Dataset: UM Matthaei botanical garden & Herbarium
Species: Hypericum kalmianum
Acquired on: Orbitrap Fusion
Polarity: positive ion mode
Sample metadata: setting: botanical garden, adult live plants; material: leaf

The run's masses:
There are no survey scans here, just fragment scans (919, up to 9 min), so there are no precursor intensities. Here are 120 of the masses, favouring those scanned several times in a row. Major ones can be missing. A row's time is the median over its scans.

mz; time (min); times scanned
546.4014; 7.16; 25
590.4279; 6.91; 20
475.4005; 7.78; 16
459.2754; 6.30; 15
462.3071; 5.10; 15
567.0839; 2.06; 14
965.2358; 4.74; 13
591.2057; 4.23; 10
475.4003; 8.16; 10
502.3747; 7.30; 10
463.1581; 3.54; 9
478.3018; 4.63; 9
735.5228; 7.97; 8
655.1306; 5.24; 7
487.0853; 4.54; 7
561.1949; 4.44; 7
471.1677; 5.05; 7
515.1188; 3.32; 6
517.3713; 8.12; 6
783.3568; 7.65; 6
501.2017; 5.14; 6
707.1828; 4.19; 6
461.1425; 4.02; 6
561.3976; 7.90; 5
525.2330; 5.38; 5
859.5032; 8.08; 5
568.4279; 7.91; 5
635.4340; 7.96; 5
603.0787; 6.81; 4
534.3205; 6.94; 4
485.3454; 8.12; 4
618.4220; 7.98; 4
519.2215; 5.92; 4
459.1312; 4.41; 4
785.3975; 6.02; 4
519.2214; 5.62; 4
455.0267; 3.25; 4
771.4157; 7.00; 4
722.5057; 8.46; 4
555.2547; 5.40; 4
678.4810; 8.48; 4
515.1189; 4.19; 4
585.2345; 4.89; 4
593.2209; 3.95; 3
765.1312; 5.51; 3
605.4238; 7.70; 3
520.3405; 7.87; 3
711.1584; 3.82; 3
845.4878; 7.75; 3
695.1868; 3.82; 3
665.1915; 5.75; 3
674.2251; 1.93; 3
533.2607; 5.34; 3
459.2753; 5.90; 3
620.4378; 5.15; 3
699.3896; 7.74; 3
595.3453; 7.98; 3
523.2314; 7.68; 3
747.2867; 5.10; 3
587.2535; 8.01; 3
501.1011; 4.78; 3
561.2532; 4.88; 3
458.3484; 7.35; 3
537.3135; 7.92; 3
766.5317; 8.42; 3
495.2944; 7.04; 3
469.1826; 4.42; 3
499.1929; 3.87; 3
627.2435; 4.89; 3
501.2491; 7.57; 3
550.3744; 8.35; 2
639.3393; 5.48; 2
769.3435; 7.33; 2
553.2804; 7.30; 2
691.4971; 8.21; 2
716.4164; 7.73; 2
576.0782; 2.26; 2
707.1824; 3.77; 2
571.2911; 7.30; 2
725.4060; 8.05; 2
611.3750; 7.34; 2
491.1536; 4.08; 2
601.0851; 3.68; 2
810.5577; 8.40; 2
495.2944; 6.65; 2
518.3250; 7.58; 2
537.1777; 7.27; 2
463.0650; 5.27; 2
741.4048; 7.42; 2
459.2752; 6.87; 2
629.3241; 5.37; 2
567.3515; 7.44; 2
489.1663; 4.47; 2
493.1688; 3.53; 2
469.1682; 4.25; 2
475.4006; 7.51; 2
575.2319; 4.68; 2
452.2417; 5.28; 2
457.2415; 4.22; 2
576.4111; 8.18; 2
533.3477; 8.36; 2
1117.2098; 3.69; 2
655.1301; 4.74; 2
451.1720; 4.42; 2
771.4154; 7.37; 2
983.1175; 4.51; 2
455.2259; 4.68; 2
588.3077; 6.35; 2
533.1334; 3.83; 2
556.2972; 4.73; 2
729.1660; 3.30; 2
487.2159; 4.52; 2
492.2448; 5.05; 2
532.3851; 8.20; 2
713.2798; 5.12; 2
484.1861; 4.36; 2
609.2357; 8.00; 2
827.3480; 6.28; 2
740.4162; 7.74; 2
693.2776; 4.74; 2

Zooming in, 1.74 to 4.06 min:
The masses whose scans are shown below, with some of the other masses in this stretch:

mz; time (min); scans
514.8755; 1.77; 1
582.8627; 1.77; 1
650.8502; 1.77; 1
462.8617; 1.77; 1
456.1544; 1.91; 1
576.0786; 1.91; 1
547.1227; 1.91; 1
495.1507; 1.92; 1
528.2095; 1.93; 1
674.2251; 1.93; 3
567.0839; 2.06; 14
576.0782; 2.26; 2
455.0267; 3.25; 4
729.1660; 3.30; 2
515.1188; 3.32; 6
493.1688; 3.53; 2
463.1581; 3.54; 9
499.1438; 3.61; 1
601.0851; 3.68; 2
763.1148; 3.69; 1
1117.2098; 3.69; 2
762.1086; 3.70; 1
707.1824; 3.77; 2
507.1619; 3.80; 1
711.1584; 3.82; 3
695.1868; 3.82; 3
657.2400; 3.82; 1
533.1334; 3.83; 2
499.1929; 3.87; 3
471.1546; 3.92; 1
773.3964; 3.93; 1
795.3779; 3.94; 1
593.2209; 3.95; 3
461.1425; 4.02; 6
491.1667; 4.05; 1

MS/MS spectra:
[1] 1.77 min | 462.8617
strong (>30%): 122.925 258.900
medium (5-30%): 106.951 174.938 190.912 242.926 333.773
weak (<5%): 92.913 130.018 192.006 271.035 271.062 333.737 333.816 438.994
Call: Likely inorganic or metal-containing ion.

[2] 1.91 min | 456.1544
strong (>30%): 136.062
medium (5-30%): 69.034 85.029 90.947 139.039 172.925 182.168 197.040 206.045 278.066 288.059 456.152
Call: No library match. Tentative formulas, best first: C18H26N5O7S+, score 0.19. Low-mass fragments fit 136.062 C5H6N5+, 85.029 C4H5O2+, 69.034 C4H5O+. Commonly read as 136.062 (protonated adenine), though other structures fit.

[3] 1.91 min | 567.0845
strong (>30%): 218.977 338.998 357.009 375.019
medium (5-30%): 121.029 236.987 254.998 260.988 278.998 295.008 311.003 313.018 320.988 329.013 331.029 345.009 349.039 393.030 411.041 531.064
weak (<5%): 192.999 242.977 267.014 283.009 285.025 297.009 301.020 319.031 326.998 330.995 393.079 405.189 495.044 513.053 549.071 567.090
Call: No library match. Tentative formulas, best first: C20H23O19+, score 0.82. The first would be C20H22O19 as [M+H]+. If C20H23O19+: peaks explained: 549.071 C20H21O18+, 531.064 C20H19O17+, 411.041 C13H15O15+, 393.030 C13H13O14+, 375.019 C13H11O13+, 357.009 C13H9O12+, 349.039 C12H13O12+, 345.009 C12H9O12+, 338.998 C13H7O11+, 331.029 C12H11O11+, 329.013 C12H9O11+, 313.018 C12H9O10+, 311.003 C12H7O10+, 295.008 C12H7O9+, 278.998 C8H7O11+, 260.988 C8H5O10+, 254.998 C6H7O11+, 236.987 C6H5O10+, 121.029 C7H5O2+.

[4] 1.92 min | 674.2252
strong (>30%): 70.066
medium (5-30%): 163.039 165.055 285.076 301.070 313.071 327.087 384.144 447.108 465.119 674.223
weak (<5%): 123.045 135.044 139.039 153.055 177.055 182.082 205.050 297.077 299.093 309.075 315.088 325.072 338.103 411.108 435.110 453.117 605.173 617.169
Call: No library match. Tentative formulas, best first: C24H40N3O19+, score 0.19; C36H36NO12+, score 0.09. Low-mass fragments fit 70.066 C4H8N+. Commonly read as 70.066 (proline immonium), though other structures fit.

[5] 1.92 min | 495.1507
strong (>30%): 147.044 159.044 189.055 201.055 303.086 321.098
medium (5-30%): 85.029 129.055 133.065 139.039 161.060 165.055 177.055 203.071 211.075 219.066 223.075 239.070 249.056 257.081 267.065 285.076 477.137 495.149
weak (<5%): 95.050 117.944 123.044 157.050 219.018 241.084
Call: Ion formula probably C23H27O12+.
Peak formulas, by exact mass:
495.149 = precursor
321.098 = C16H17O7+ (C7H10O5 lost)
303.086 = C16H15O6+ (C7H12O6 lost)
285.076 = C16H13O5+
267.065 = C16H11O4+
257.081 = C15H13O4+
249.056 = C16H9O3+
239.070 = C15H11O3+
223.075 = C15H11O2+
219.066 = C12H11O4+
211.075 = C14H11O2+
203.071 = C12H11O3+
201.055 = C12H9O3+
189.055 = C11H9O3+
177.055 = C10H9O3+
165.055 = C9H9O3+
161.060 = C10H9O2+
159.044 = C10H7O2+
157.050 = C7H9O4+
147.044 = C9H7O2+
139.039 = C7H7O3+
133.065 = C9H9O+
129.055 = C6H9O3+
123.044 = C7H7O2+
85.029 = C4H5O2+

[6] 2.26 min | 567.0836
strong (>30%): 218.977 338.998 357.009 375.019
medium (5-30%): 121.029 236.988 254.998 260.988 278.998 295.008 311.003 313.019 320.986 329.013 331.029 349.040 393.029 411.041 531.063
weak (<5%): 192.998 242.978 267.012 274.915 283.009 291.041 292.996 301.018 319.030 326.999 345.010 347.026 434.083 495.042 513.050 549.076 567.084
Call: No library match. Tentative formulas, best first: C20H23O19+, score 0.90. The first would be C20H22O19 as [M+H]+. If C20H23O19+: fragment formulas: 531.063 C20H19O17+, 513.050 C20H17O16+, 411.041 C13H15O15+, 393.029 C13H13O14+, 375.019 C13H11O13+, 357.009 C13H9O12+, 349.040 C12H13O12+, 345.010 C12H9O12+, 338.998 C13H7O11+, 331.029 C12H11O11+, 329.013 C12H9O11+, 326.999 C12H7O11+, 313.019 C12H9O10+, 311.003 C12H7O10+, 301.018 C11H9O10+, 295.008 C12H7O9+, 278.998 C8H7O11+, 260.988 C8H5O10+, 254.998 C6H7O11+, 236.988 C6H5O10+, 121.029 C7H5O2+.

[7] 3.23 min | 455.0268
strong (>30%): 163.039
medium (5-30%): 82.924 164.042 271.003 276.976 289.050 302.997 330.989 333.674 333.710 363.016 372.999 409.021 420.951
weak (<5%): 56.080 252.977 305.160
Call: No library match. Tentative formulas, best first: C18H20BrN2O5S+, score 0.09. Precursor loses CH2O2 to 409.021.

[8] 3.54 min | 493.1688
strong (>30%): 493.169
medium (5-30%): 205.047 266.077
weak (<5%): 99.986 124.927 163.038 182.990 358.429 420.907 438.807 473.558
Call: C22H30NaO11+; most likely C22H30O11 as [M+Na]+. No structure assigned. This scan alone may not settle the call.
Peak formulas, by exact mass:
493.169 = precursor
266.077 = C11H15NaO6+•
205.047 = C9H10NaO4+
182.990 = C5H4NaO6+
163.038 = C9H7O3+
Possible structures for C22H30O11 [M+Na]+ (probability):
COc1cc(C(O)C(CO)Oc2c(OC)cc(C(O)C(O)CO)cc2OC)cc(OC)c1O (in silico), p=0.16
other, p=0.84

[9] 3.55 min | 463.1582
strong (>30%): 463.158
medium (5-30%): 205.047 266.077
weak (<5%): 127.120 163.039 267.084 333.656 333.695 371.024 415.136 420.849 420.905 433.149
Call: Tentatively COc1cc(C(O)C(CO)Oc2c(OC)cc(C(O)C(O)CO)cc2OC)ccc1O (C21H28O10, [M+Na]+).
Peak formulas, by exact mass:
463.158 = precursor
433.149 = C20H26NaO9+ (CH2O lost)
415.136 = C20H24NaO8+ (CH4O2 lost)
267.084 = C11H16NaO6+ (C10H12O4 lost)
266.077 = C11H15NaO6+•
205.047 = C9H10NaO4+
163.039 = C9H7O3+
Possible structures for C21H28O10 [M+Na]+ (probability):
COc1cc(C(O)C(CO)Oc2c(OC)cc(C(O)C(O)CO)cc2OC)ccc1O, p=0.60
other, p=0.40

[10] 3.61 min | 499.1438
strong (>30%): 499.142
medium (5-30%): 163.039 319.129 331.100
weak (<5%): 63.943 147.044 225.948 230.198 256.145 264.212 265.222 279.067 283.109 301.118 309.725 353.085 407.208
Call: Ion formula probably C20H28NaO13+. This scan alone may not settle the call.
Peak formulas, by exact mass:
499.142 = precursor
353.085 = C14H18NaO9+ (C6H10O4 lost)
331.100 = C12H20NaO9+ (C8H8O4 lost)
256.145 = C17H20O2+•
163.039 = C9H7O3+
147.044 = C9H7O2+

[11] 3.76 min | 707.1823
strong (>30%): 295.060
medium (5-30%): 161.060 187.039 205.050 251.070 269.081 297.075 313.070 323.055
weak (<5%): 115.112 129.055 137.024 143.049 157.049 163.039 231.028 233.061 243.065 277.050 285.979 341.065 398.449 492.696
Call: Ion formula probably C32H35O18+.
Peak formulas, by exact mass:
323.055 = C18H11O6+
313.070 = C17H13O6+
297.075 = C17H13O5+
295.060 = C17H11O5+
269.081 = C16H13O4+
251.070 = C16H11O3+
205.050 = C11H9O4+
187.039 = C11H7O3+
161.060 = C10H9O2+
143.049 = C10H7O+

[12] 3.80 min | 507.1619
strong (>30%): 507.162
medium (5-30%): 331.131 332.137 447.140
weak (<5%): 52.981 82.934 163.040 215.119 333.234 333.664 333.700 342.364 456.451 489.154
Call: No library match. Tentative formulas, best first: C21H32O12P+, score 0.65. The first would be C21H31O12P as [M+H]+. If C21H32O12P+: assigned product ions: 489.154 C21H30O11P+, 447.140 C19H28O10P+, 331.131 C15H24O6P+, 163.040 C9H7O3+. Precursor loses C2H4O2 to 447.140, C6H8O6 to 331.131.

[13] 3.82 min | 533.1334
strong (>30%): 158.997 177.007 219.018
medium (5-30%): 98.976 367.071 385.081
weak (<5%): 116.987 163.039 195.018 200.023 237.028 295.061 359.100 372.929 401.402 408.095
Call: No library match. Tentative formulas, best first: C22H31O11P2+, score 0.70; C23H25N4O9S+, score 0.12. The first would be C22H30O11P2 as [M+H]+. If C22H31O11P2+: assigned product ions: 385.081 C13H23O9P2+, 367.071 C13H21O8P2+, 219.018 C4H13O6P2+, 177.007 C2H11O5P2+, 158.997 C2H9O4P2+.

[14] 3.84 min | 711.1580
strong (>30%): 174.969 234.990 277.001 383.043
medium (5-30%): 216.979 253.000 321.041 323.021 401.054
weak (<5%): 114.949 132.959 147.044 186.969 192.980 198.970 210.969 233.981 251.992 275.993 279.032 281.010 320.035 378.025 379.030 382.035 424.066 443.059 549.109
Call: Ion formula probably C34H31O17+. This scan alone may not settle the call. Some main peaks are unassigned, so the spectrum may be mixed.

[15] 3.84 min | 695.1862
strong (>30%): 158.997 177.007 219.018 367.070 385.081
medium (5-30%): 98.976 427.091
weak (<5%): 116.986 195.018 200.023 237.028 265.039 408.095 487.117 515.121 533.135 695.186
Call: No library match. Tentative formulas, best first: C28H41O16P2+, score 0.33.

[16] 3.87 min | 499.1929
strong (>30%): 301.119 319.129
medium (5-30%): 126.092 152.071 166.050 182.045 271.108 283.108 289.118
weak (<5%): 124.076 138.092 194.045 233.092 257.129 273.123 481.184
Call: C22H31N2O11+; most likely C22H30N2O11 as [M+H]+. No structure assigned.
Peak formulas, by exact mass:
319.129 = C16H19N2O5+ (C6H12O6 lost)
301.119 = C16H17N2O4+ (C6H14O7 lost)
289.118 = C15H17N2O4+
271.108 = C15H15N2O3+
194.045 = C9H8NO4+
182.045 = C8H8NO4+
166.050 = C8H8NO3+
152.071 = C8H10NO2+
126.092 = C7H12NO+

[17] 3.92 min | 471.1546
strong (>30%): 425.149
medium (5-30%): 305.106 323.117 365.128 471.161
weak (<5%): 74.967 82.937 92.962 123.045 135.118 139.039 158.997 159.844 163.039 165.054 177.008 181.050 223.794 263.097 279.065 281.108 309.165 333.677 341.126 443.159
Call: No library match. Tentative formulas, best first: C19H27N4O8S+, score 0.15. Precursor loses CH2O2 to 425.149.

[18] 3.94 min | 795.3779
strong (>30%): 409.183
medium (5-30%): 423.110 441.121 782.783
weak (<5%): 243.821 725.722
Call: Ion formula probably C38H60NaO16+.
Peak formulas, by exact mass:
441.121 = C14H26NaO14+
409.183 = C19H30NaO8+

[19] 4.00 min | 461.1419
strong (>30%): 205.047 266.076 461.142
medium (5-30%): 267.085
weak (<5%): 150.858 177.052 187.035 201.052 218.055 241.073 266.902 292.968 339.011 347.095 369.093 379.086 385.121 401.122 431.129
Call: C21H26NaO10+; most likely C21H26O10 as [M+Na]+. No structure assigned.
Peak formulas, by exact mass:
461.142 = precursor
431.129 = C20H24NaO9+ (CH2O lost)
401.122 = C19H22NaO8+ (C2H4O2 lost)
347.095 = C12H20NaO10+ (C9H6 lost)
266.076 = C11H15NaO6+•
205.047 = C9H10NaO4+
Possible structures for C21H26O10 [M+Na]+ (probability):
COc1cc(C(=O)C(CO)Oc2c(OC)cc(C(O)C(O)CO)cc2OC)ccc1O (in silico), p=0.23
other, p=0.77

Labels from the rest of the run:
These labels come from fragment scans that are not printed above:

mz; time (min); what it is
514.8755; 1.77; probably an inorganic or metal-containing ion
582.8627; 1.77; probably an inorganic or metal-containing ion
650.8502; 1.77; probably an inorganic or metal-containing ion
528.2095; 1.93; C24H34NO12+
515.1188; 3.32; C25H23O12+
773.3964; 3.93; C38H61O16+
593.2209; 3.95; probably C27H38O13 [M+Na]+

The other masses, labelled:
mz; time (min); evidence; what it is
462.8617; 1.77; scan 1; probably an inorganic or metal-containing ion
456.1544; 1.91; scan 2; not assigned
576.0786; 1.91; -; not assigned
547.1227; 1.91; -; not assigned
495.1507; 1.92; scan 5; tentatively C23H27O12+
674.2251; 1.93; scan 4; not assigned
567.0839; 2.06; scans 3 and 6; not assigned
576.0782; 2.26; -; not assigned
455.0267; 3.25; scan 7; not assigned
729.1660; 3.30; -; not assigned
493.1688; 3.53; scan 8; probably C22H30O11 [M+Na]+
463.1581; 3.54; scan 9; tentatively COc1cc(C(O)C(CO)Oc2c(OC)cc(C(O)C(O)CO)cc2OC)ccc1O, C21H28O10 [M+Na]+
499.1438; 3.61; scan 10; tentatively C20H28NaO13+
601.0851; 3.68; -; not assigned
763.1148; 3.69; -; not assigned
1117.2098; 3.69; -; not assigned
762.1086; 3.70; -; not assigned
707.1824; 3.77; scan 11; tentatively C32H35O18+
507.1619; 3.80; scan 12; not assigned
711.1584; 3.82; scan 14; tentatively C34H31O17+ (the spectrum may be mixed)
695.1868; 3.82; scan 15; not assigned
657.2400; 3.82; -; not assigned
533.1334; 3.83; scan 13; not assigned
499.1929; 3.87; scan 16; probably C22H30N2O11 [M+H]+
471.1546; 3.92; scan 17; not assigned
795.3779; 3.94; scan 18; tentatively C38H60NaO16+
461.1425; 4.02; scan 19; probably C21H26O10 [M+Na]+
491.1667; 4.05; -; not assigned